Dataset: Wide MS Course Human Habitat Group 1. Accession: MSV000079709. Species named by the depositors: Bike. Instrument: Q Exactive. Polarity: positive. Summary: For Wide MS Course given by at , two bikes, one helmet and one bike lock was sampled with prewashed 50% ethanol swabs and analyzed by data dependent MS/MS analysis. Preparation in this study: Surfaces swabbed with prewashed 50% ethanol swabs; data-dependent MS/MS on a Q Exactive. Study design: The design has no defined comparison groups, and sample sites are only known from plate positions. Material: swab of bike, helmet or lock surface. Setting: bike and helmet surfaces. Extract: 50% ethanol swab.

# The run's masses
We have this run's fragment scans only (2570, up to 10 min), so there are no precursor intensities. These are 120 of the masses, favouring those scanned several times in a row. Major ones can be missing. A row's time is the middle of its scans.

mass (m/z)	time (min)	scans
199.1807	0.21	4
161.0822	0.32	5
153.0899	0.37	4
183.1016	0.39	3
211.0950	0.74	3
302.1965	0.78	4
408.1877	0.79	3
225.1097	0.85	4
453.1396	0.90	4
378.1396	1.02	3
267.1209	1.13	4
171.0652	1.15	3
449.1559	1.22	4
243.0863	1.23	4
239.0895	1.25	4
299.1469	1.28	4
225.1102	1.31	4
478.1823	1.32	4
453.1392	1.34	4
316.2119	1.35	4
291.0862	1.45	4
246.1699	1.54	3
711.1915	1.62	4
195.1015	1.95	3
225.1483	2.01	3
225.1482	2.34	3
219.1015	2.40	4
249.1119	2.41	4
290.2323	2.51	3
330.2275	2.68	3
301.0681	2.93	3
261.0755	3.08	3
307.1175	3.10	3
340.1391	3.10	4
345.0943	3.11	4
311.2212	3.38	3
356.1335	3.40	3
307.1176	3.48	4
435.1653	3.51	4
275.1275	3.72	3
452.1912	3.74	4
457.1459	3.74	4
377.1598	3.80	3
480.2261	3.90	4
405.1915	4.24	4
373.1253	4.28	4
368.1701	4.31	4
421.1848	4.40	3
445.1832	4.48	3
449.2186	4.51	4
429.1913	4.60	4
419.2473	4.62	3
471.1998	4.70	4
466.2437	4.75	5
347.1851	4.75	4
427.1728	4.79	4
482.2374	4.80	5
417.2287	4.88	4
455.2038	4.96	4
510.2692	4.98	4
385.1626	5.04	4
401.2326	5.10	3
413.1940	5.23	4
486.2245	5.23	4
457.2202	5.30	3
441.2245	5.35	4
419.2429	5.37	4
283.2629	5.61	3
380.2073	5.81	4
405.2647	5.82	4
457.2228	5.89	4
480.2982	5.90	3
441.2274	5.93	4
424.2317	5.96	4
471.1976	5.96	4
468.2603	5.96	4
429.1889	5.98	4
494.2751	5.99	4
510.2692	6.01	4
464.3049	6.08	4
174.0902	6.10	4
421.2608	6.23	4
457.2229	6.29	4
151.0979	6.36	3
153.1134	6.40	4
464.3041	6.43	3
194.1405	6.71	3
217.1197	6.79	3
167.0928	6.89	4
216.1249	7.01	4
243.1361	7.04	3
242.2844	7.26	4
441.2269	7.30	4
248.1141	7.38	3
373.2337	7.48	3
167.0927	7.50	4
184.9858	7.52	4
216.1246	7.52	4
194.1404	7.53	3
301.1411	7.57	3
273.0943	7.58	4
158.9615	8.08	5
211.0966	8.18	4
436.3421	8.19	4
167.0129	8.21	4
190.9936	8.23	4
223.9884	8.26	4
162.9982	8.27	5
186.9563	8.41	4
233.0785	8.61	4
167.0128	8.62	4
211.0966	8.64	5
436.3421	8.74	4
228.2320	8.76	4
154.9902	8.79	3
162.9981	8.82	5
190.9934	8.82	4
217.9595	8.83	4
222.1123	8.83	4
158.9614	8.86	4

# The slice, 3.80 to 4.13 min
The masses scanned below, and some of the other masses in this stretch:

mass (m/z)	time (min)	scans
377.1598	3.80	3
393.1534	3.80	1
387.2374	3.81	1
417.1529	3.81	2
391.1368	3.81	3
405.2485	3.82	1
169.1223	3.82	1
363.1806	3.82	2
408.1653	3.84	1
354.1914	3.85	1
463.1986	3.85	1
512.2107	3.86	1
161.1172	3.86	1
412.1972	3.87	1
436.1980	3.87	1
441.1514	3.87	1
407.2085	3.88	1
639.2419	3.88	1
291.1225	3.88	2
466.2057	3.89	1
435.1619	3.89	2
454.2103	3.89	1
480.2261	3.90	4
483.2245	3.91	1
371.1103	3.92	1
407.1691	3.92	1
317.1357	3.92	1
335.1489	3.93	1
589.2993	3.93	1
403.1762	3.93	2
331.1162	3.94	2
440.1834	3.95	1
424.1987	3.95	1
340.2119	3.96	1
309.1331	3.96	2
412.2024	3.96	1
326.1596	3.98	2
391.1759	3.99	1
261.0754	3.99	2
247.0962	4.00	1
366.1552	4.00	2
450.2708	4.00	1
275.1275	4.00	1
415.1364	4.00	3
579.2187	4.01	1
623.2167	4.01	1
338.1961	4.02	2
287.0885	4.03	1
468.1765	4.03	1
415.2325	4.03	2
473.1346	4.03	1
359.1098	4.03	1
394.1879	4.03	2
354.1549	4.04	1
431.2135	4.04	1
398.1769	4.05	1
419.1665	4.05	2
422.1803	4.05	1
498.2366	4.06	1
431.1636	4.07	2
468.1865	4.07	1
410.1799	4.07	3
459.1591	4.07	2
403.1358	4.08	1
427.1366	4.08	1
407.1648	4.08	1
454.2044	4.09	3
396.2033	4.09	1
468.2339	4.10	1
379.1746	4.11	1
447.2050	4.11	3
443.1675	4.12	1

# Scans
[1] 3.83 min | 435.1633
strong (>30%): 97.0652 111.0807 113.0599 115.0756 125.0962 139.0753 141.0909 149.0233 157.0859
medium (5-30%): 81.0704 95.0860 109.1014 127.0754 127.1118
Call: Small ions: 157.0859 C8H13O3+, 141.0909 C8H13O2+, 127.1118 C8H15O+, 127.0754 C7H11O2+, 115.0756 C6H11O2+, 113.0599 C6H9O2+, 111.0807 C7H11O+, 109.1014 C8H13+, 97.0652 C6H9O+, 95.0860 C7H11+, 81.0704 C6H9+. Candidate ion formulas, none certain: C22H27O9+ 0.22.

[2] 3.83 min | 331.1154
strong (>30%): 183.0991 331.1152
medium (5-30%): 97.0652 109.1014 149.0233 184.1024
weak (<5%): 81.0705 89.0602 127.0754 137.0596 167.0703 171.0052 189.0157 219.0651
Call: C16H20NaO6+; most likely C16H20O6 as [M+Na]+. No structure assigned.
Assigned peaks:
- 81.0705 = C6H9+
- 89.0602 = C4H9O2+
- 97.0652 = C6H9O+
- 109.1014 = C8H13+
- 127.0754 = C7H11O2+
- 137.0596 = C8H9O2+ loss of C8H11NaO4
- 167.0703 = C9H11O3+ loss of C7H9NaO3
- 183.0991 = C8H16NaO3+ loss of C8H4O3
- 189.0157 = C8H6NaO4+ loss of C8H14O2
- 219.0651 = C12H11O4+ loss of C4H9NaO2
- 331.1152 = C16H20NaO6+ (precursor)

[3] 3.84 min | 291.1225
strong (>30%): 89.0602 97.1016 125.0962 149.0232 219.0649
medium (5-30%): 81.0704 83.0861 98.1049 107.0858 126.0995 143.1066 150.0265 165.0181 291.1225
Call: Composition C16H19O5+; not identified further.
Assigned peaks:
- 81.0704 = C6H9+
- 83.0861 = C6H11+
- 89.0602 = C4H9O2+
- 97.1016 = C7H13+ loss of C9H6O5
- 107.0858 = C8H11+ loss of C8H8O5
- 143.1066 = C8H15O2+ loss of C8H4O3
- 165.0181 = C8H5O4+ loss of C8H14O
- 219.0649 = C12H11O4+ loss of C4H8O
- 291.1225 = C16H19O5+ (precursor)

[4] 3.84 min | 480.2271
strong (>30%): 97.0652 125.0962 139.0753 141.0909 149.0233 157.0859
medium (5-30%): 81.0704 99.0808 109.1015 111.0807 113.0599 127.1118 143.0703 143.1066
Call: Small ions: 157.0859 C8H13O3+, 143.1066 C8H15O2+, 143.0703 C7H11O3+, 141.0909 C8H13O2+, 127.1118 C8H15O+, 113.0599 C6H9O2+, 111.0807 C7H11O+, 109.1015 C8H13+, 99.0808 C6H11O+, 97.0652 C6H9O+, 81.0704 C6H9+. Candidate ion formulas, none certain: C21H38NO9S+ 0.16.

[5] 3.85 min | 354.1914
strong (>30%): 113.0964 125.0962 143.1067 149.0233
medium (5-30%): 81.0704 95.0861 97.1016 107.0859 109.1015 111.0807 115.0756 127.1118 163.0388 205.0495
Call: Ion formula probably C18H28NO6+.
Assigned peaks:
- 81.0704 = C6H9+
- 95.0861 = C7H11+
- 97.1016 = C7H13+
- 107.0859 = C8H11+
- 109.1015 = C8H13+
- 111.0807 = C7H11O+
- 113.0964 = C7H13O+
- 115.0756 = C6H11O2+
- 127.1118 = C8H15O+
- 143.1067 = C8H15O2+
- 163.0388 = C9H7O3+ loss of C9H21NO3

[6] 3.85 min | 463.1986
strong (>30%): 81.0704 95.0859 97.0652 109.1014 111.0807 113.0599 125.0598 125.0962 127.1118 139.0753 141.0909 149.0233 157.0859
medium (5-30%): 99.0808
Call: Small ions: 157.0859 C8H13O3+, 127.1118 C8H15O+, 125.0598 C7H9O2+, 113.0599 C6H9O2+, 111.0807 C7H11O+, 109.1014 C8H13+, 99.0808 C6H11O+, 97.0652 C6H9O+, 95.0859 C7H11+, 81.0704 C6H9+. Candidate ion formulas, none certain: C21H35O9S+ 0.22.

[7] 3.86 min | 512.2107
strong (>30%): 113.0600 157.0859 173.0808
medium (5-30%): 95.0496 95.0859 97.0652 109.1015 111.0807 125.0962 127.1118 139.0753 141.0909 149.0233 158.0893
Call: Small ions: 157.0859 C8H13O3+, 141.0909 C8H13O2+, 127.1118 C8H15O+, 113.0600 C6H9O2+, 111.0807 C7H11O+, 109.1015 C8H13+, 97.0652 C6H9O+, 95.0859 C7H11+, 95.0496 C6H7O+. Candidate ion formulas, none certain: C24H34NO11+ 0.20.

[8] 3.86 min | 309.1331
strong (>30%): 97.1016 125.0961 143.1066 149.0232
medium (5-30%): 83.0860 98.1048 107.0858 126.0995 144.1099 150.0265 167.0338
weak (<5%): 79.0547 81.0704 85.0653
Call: Comes out with scan 2, and the two masses fit one molecule, C16H20O6, as [M+Na]+ there and [M+H]+ here. [M+H]+ of C16H20O6; probably Mono-(2-ethyl-5-carboxypentyl) phthalate, CCC(CCCC(=O)O)COC(=O)c1ccccc1C(=O)O or a near isomer.
Structure candidates for C16H20O6 [M+H]+, most likely first:
- 24% Mono-(2-ethyl-5-carboxypentyl) phthalate, CCC(CCCC(=O)O)COC(=O)c1ccccc1C(=O)O
- 18% mono[2-(carboxymethyl)hexyl] phthalate, CCCCC(COC(=O)c1ccccc1C(=O)O)CC(=O)O
- 4% mono(7-carboxyheptyl) phthalate, O=C(O)CCCCCCCOC(=O)c1ccccc1C(=O)O
- 3% Mono(2-ethyl-5-carboxypentyl) terephthalate, CCC(CCCC(=O)O)COC(=O)c1ccc(C(=O)O)cc1
- 51% none of these
Assigned peaks:
- 81.0704 = C6H9+
- 83.0860 = C6H11+
- 97.1016 = C7H13+
- 107.0858 = C8H11+
- 143.1066 = C8H15O2+ loss of C8H6O4
- 167.0338 = C8H7O4+ loss of C8H14O2

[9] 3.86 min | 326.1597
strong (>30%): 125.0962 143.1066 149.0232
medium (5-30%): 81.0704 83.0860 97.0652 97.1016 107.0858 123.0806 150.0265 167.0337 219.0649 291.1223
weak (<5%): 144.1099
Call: Appears at about the same time as scan 8, and the two masses fit one molecule, C16H20O6, as [M+H]+ there and [M+NH4]+ here. So this ion is probably C16H24NO6+.
Assigned peaks:
- 81.0704 = C6H9+
- 83.0860 = C6H11+
- 97.0652 = C6H9O+
- 97.1016 = C7H13+
- 107.0858 = C8H11+
- 143.1066 = C8H15O2+ loss of C8H9NO4
- 167.0337 = C8H7O4+ loss of C8H17NO2
- 291.1223 = C16H19O5+ loss of H2O + NH3

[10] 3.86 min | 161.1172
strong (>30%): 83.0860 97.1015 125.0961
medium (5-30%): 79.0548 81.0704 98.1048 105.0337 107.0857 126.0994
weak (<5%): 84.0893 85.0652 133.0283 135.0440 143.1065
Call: C8H17O3+; most likely C8H16O3 as [M+H]+. No structure assigned.
Structure candidates for C8H16O3 [M+H]+, most likely first:
- 26% 3-Hydroxyoctanoic acid, CCCCCC(O)CC(=O)O
- 18% 8-Hydroxyoctanoic acid, O=C(O)CCCCCCCO
- 10% 7-Hydroxyoctanoic acid, CC(O)CCCCCC(=O)O
- 46% none of these
Assigned peaks:
- 79.0548 = C6H7+
- 81.0704 = C6H9+
- 83.0860 = C6H11+ loss of C2H6O3
- 97.1015 = C7H13+ loss of CH2O2 + H2O
- 107.0857 = C8H11+ loss of 3 H2O
- 143.1065 = C8H15O2+ loss of H2O

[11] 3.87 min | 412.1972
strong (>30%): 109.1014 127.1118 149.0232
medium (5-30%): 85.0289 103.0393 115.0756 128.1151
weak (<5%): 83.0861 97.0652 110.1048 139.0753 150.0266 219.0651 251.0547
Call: Candidate ion formulas, none certain: C20H30NO8+ 0.72. The first would be C20H26O8 as [M+NH4]+. If C20H30NO8+: fragments: 251.0547 C12H11O6+, 127.1118 C8H15O+, 115.0756 C6H11O2+, 109.1014 C8H13+, 103.0393 C4H7O3+, 97.0652 C6H9O+, 85.0289 C4H5O2+, 83.0861 C6H11+.

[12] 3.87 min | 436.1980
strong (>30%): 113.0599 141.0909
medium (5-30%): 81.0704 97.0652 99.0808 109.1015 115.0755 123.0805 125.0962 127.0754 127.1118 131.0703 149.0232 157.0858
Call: Small ions: 157.0858 C8H13O3+, 141.0909 C8H13O2+, 131.0703 C6H11O3+, 127.1118 C8H15O+, 127.0754 C7H11O2+, 115.0755 C6H11O2+, 113.0599 C6H9O2+, 109.1015 C8H13+, 99.0808 C6H11O+, 97.0652 C6H9O+, 81.0704 C6H9+. Candidate ion formulas, none certain: C22H30NO8+ 0.28.

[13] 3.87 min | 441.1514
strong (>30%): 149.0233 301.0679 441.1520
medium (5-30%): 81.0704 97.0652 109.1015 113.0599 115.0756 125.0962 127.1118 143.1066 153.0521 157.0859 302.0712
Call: Small ions: 157.0859 C8H13O3+, 143.1066 C8H15O2+, 127.1118 C8H15O+, 115.0756 C6H11O2+, 113.0599 C6H9O2+, 109.1015 C8H13+, 97.0652 C6H9O+, 81.0704 C6H9+. Candidate ion formulas, none certain: C22H26NaO8+ 0.32.

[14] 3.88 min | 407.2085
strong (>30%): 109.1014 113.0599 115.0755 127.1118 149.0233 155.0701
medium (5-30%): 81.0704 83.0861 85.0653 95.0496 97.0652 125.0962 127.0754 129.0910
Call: Small ions: 129.0910 C7H13O2+, 127.1118 C8H15O+, 127.0754 C7H11O2+, 115.0755 C6H11O2+, 113.0599 C6H9O2+, 109.1014 C8H13+, 97.0652 C6H9O+, 95.0496 C6H7O+, 85.0653 C5H9O+, 83.0861 C6H11+, 81.0704 C6H9+.

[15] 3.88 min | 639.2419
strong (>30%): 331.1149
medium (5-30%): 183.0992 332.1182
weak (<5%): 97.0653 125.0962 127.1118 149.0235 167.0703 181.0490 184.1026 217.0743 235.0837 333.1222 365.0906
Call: Comes out with scan 8, and the two masses fit one molecule, C16H20O6, as [M+H]+ there and [2M+Na]+ here. [2M+Na]+ of C16H20O6; probably Mono-(2-ethyl-5-carboxypentyl) phthalate, CCC(CCCC(=O)O)COC(=O)c1ccccc1C(=O)O or a near isomer. This ion alone may not settle the call.
Assigned peaks:
- 183.0992 = C8H16NaO3+
- 331.1149 = C16H20NaO6+

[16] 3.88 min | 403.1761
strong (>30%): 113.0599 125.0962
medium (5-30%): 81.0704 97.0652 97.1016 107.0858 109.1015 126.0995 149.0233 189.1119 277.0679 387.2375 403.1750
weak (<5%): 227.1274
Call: Small ions: 113.0599 C6H9O2+, 109.1015 C8H13+, 107.0858 C8H11+, 97.1016 C7H13+, 97.0652 C6H9O+, 81.0704 C6H9+. Candidate ion formulas, none certain: C22H27O7+ 0.45.

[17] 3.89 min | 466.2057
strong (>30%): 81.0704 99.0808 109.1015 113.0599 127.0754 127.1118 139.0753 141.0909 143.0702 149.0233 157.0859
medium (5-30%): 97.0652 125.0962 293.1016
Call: Small ions: 157.0859 C8H13O3+, 143.0702 C7H11O3+, 141.0909 C8H13O2+, 127.1118 C8H15O+, 127.0754 C7H11O2+, 113.0599 C6H9O2+, 109.1015 C8H13+, 99.0808 C6H11O+, 97.0652 C6H9O+, 81.0704 C6H9+. Candidate ion formulas, none certain: C23H32NO9+ 0.35.

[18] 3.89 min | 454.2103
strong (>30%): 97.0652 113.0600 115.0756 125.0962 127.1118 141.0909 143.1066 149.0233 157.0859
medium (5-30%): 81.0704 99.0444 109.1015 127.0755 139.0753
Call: Small ions: 157.0859 C8H13O3+, 143.1066 C8H15O2+, 141.0909 C8H13O2+, 127.1118 C8H15O+, 127.0755 C7H11O2+, 115.0756 C6H11O2+, 113.0600 C6H9O2+, 109.1015 C8H13+, 99.0444 C5H7O2+, 97.0652 C6H9O+, 81.0704 C6H9+. Candidate ion formulas, none certain: C19H36NO9S+ 0.30.

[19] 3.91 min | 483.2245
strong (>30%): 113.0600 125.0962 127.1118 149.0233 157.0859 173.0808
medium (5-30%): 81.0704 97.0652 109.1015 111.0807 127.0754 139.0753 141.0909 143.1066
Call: Small ions: 157.0859 C8H13O3+, 143.1066 C8H15O2+, 141.0909 C8H13O2+, 127.1118 C8H15O+, 127.0754 C7H11O2+, 113.0600 C6H9O2+, 111.0807 C7H11O+, 109.1015 C8H13+, 97.0652 C6H9O+, 81.0704 C6H9+. Candidate ion formulas, none certain: C24H35O10+ 0.23.

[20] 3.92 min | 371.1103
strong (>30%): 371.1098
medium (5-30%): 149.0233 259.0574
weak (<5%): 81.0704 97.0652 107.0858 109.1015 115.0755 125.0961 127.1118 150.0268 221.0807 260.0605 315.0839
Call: Ion formula probably C18H20NaO7+.
Assigned peaks:
- 81.0704 = C6H9+
- 97.0652 = C6H9O+
- 107.0858 = C8H11+
- 109.1015 = C8H13+
- 115.0755 = C6H11O2+
- 127.1118 = C8H15O+
- 221.0807 = C12H13O4+ loss of C6H7NaO3
- 259.0574 = C12H12NaO5+ loss of C6H8O2
- 315.0839 = C15H16NaO6+ loss of C3H4O
- 371.1098 = C18H20NaO7+ (precursor)

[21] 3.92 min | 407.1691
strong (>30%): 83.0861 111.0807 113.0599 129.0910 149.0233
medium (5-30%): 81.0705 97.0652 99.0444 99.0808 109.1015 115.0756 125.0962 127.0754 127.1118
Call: Ion formula probably C21H27O8+. The call may need more than this one scan.
Assigned peaks:
- 81.0705 = C6H9+
- 83.0861 = C6H11+
- 97.0652 = C6H9O+
- 99.0444 = C5H7O2+
- 99.0808 = C6H11O+
- 109.1015 = C8H13+
- 111.0807 = C7H11O+
- 113.0599 = C6H9O2+
- 115.0756 = C6H11O2+
- 127.0754 = C7H11O2+
- 127.1118 = C8H15O+
- 129.0910 = C7H13O2+

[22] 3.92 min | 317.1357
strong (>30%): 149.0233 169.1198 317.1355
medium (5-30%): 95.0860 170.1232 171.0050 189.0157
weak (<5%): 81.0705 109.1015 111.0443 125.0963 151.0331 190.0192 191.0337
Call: C16H22NaO5+; most likely C16H22O5 as [M+Na]+. No structure assigned. Class: Benzene and substituted derivatives.
Structure candidates for C16H22O5 [M+Na]+, most likely first:
- 12% Mono(2-ethyl-5-hydroxyhexyl)phthalate, CCC(CCC(C)O)COC(=O)c1ccccc1C(=O)O
- 88% none of these
Assigned peaks:
- 81.0705 = C6H9+
- 95.0860 = C7H11+
- 109.1015 = C8H13+
- 111.0443 = C6H7O2+
- 169.1198 = C8H18NaO2+ loss of C8H4O3
- 189.0157 = C8H6NaO4+ loss of C8H16O
- 191.0337 = C10H7O4+
- 317.1355 = C16H22NaO5+ (precursor)

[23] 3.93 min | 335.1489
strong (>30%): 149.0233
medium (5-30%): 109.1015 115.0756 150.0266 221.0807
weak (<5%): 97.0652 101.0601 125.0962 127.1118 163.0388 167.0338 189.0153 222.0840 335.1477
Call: Ion formula probably C18H23O6+. The call may need more than this one scan.
Assigned peaks:
- 97.0652 = C6H9O+
- 109.1015 = C8H13+
- 115.0756 = C6H11O2+
- 167.0338 = C8H7O4+ loss of C10H16O2
- 221.0807 = C12H13O4+ loss of C6H10O2
- 335.1477 = C18H23O6+ (precursor)

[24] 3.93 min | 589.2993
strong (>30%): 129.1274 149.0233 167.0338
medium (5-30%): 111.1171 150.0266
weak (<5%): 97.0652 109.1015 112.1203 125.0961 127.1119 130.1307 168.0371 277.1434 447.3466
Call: Small ions: 129.1274 C8H17O+, 111.1171 C8H15+.

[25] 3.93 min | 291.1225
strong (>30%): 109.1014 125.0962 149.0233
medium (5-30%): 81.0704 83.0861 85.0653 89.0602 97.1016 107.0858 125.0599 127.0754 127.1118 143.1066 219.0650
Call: Composition C16H19O5+; not identified further.
Assigned peaks:
- 81.0704 = C6H9+
- 83.0861 = C6H11+
- 85.0653 = C5H9O+
- 89.0602 = C4H9O2+
- 97.1016 = C7H13+ loss of C9H6O5
- 107.0858 = C8H11+ loss of C8H8O5
- 109.1014 = C8H13+ loss of C8H6O5
- 125.0599 = C7H9O2+ loss of C9H10O3
- 127.0754 = C7H11O2+ loss of C9H8O3
- 127.1118 = C8H15O+ loss of C8H4O4
- 143.1066 = C8H15O2+ loss of C8H4O3
- 219.0650 = C12H11O4+ loss of C4H8O

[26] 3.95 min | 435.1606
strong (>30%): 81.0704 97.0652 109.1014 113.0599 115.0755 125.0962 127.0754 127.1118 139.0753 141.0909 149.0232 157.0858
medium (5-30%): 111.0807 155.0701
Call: Candidate ion formulas, none certain: C17H27N2O11+ 0.84. The first would be C17H26N2O11 as [M+H]+. If C17H27N2O11+: peaks explained: 157.0858 C8H13O3+, 155.0701 C8H11O3+, 141.0909 C8H13O2+, 139.0753 C8H11O2+, 127.1118 C8H15O+, 127.0754 C7H11O2+, 115.0755 C6H11O2+, 113.0599 C6H9O2+, 111.0807 C7H11O+, 109.1014 C8H13+, 97.0652 C6H9O+, 81.0704 C6H9+.

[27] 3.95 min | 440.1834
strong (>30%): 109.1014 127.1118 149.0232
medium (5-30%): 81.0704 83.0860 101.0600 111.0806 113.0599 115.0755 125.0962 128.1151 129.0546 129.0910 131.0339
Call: Small ions: 129.0910 C7H13O2+, 129.0546 C6H9O3+, 127.1118 C8H15O+, 115.0755 C6H11O2+, 113.0599 C6H9O2+, 111.0806 C7H11O+, 109.1014 C8H13+, 101.0600 C5H9O2+, 83.0860 C6H11+, 81.0704 C6H9+. Candidate ion formulas, none certain: C21H31NO7P+ 0.22.

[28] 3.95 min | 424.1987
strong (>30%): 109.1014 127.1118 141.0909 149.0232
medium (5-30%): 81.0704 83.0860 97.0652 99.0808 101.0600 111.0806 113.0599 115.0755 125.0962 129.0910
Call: Small ions: 141.0909 C8H13O2+, 129.0910 C7H13O2+, 127.1118 C8H15O+, 115.0755 C6H11O2+, 113.0599 C6H9O2+, 111.0806 C7H11O+, 109.1014 C8H13+, 101.0600 C5H9O2+, 99.0808 C6H11O+, 97.0652 C6H9O+, 83.0860 C6H11+, 81.0704 C6H9+.

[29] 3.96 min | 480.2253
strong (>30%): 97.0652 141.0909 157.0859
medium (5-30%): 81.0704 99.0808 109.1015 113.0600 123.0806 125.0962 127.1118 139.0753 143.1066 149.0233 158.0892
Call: Small ions: 157.0859 C8H13O3+, 143.1066 C8H15O2+, 141.0909 C8H13O2+, 127.1118 C8H15O+, 113.0600 C6H9O2+, 109.1015 C8H13+, 99.0808 C6H11O+, 97.0652 C6H9O+, 81.0704 C6H9+. Candidate ion formulas, none certain: C21H38NO9S+ 0.21.

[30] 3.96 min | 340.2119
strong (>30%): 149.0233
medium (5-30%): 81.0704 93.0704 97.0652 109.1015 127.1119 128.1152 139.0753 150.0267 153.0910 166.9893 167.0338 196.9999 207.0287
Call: C18H30NO5+; most likely C18H26O5 as [M+NH4]+. No structure assigned.
Assigned peaks:
- 81.0704 = C6H9+
- 93.0704 = C7H9+
- 97.0652 = C6H9O+
- 109.1015 = C8H13+
- 127.1119 = C8H15O+
- 139.0753 = C8H11O2+
- 153.0910 = C9H13O2+ loss of C9H17NO3
- 167.0338 = C8H7O4+ loss of C10H23NO

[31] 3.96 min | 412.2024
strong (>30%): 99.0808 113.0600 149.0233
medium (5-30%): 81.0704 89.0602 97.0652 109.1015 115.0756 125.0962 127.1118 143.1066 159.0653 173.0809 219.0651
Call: Small ions: 143.1066 C8H15O2+, 127.1118 C8H15O+, 115.0756 C6H11O2+, 113.0600 C6H9O2+, 109.1015 C8H13+, 99.0808 C6H11O+, 97.0652 C6H9O+, 89.0602 C4H9O2+, 81.0704 C6H9+.

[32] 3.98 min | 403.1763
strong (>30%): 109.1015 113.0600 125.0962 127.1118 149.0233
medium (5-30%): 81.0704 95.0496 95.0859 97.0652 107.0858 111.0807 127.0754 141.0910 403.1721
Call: Small ions: 141.0910 C8H13O2+, 127.1118 C8H15O+, 127.0754 C7H11O2+, 113.0600 C6H9O2+, 111.0807 C7H11O+, 109.1015 C8H13+, 107.0858 C8H11+, 97.0652 C6H9O+, 95.0859 C7H11+, 95.0496 C6H7O+, 81.0704 C6H9+. Candidate ion formulas, none certain: C23H23N4O3+ 0.43; C22H27O7+ 0.26.

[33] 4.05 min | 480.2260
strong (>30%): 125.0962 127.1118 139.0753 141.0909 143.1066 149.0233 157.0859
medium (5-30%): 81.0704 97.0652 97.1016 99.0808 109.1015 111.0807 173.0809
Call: Small ions: 157.0859 C8H13O3+, 143.1066 C8H15O2+, 141.0909 C8H13O2+, 127.1118 C8H15O+, 111.0807 C7H11O+, 109.1015 C8H13+, 99.0808 C6H11O+, 97.1016 C7H13+, 97.0652 C6H9O+, 81.0704 C6H9+. Candidate ion formulas, none certain: C21H38NO9S+ 0.41.

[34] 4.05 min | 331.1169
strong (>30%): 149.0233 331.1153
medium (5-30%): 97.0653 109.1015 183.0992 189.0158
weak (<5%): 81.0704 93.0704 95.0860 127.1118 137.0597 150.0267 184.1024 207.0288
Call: Elutes with scan 8, and the two masses fit one molecule, C16H20O6, as [M+H]+ there and [M+Na]+ here. So this ion is probably C16H20NaO6+.
Assigned peaks:
- 81.0704 = C6H9+
- 93.0704 = C7H9+
- 95.0860 = C7H11+
- 97.0653 = C6H9O+
- 109.1015 = C8H13+
- 127.1118 = C8H15O+
- 137.0597 = C8H9O2+ loss of C8H11NaO4
- 183.0992 = C8H16NaO3+ loss of C8H4O3
- 189.0158 = C8H6NaO4+ loss of C8H14O2
- 207.0288 = C10H7O5+ loss of C6H13NaO
- 331.1153 = C16H20NaO6+ (precursor)

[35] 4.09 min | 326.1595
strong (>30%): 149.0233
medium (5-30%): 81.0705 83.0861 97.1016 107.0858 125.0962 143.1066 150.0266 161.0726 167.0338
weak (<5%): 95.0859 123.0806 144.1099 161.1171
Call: This mass peaks at the same time as that of scan 8, and the two masses fit one molecule, C16H20O6, as [M+H]+ there and [M+NH4]+ here. The ion is then C16H24NO6+.
Assigned peaks:
- 81.0705 = C6H9+
- 83.0861 = C6H11+
- 95.0859 = C7H11+
- 97.1016 = C7H13+
- 107.0858 = C8H11+
- 143.1066 = C8H15O2+ loss of C8H9NO4
- 167.0338 = C8H7O4+ loss of C8H17NO2

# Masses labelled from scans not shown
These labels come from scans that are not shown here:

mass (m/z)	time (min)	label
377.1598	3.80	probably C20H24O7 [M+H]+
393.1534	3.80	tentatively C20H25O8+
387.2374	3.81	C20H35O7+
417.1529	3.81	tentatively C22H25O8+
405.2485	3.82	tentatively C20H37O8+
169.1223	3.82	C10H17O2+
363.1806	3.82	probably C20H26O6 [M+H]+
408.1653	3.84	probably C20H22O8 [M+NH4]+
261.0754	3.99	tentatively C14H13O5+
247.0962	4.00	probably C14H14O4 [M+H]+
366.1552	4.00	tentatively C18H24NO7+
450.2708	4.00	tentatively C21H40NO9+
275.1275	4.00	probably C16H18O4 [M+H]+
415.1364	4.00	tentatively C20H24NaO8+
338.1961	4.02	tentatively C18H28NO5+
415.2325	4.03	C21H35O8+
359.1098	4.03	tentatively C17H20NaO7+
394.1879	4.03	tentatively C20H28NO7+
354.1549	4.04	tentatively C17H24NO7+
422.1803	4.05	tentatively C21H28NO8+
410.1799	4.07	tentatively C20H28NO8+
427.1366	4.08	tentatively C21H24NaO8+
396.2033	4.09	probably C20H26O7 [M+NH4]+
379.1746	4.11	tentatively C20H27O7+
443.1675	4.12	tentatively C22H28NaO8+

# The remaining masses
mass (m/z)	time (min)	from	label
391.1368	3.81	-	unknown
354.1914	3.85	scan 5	tentatively C18H28NO6+
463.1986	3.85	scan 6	unknown
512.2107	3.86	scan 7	unknown
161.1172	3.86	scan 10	probably C8H16O3 [M+H]+
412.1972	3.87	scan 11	unknown
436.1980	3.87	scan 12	unknown
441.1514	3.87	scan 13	unknown
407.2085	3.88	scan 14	unknown
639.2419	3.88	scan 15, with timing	probably [2M+Na]+ of the molecule that gives 309.1331 (likely Mono-(2-ethyl-5-carboxypentyl) phthalate or an isomer), usually a lab contaminant
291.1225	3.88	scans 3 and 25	C16H19O5+
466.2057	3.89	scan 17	unknown
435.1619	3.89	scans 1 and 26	unknown
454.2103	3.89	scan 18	unknown
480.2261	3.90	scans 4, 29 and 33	unknown
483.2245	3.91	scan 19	unknown
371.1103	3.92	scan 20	tentatively C18H20NaO7+
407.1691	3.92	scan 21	tentatively C21H27O8+
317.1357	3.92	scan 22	probably C16H22O5 [M+Na]+
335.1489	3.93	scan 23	tentatively C18H23O6+
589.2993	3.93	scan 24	unknown
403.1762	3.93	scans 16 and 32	unknown
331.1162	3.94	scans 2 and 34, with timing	probably [M+Na]+ of the molecule that gives 309.1331 (likely Mono-(2-ethyl-5-carboxypentyl) phthalate or an isomer), usually a lab contaminant
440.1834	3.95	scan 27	unknown
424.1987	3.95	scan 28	unknown
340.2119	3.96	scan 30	probably C18H26O5 [M+NH4]+
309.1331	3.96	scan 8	likely Mono-(2-ethyl-5-carboxypentyl) phthalate or an isomer, C16H20O6 [M+H]+, usually a lab contaminant
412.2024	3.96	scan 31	unknown
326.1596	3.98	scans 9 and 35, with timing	probably [M+NH4]+ of the molecule that gives 309.1331 (likely Mono-(2-ethyl-5-carboxypentyl) phthalate or an isomer), usually a lab contaminant
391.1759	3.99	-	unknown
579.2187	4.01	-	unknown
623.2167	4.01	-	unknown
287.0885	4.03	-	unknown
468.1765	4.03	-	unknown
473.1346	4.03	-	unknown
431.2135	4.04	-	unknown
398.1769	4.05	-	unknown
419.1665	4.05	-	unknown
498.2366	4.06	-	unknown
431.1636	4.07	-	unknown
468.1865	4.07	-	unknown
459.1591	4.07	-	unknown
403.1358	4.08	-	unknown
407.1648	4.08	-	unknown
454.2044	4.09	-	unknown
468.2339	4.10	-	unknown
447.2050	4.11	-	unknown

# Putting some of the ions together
- At 3.96 min, 4 masses probably come from one molecule, likely Mono-(2-ethyl-5-carboxypentyl) phthalate or an isomer (C16H20O6), usually a lab contaminant: 309.1331 [M+H]+, 331.1162 [M+Na]+, 326.1596 [M+NH4]+ and 639.2419 [2M+Na]+.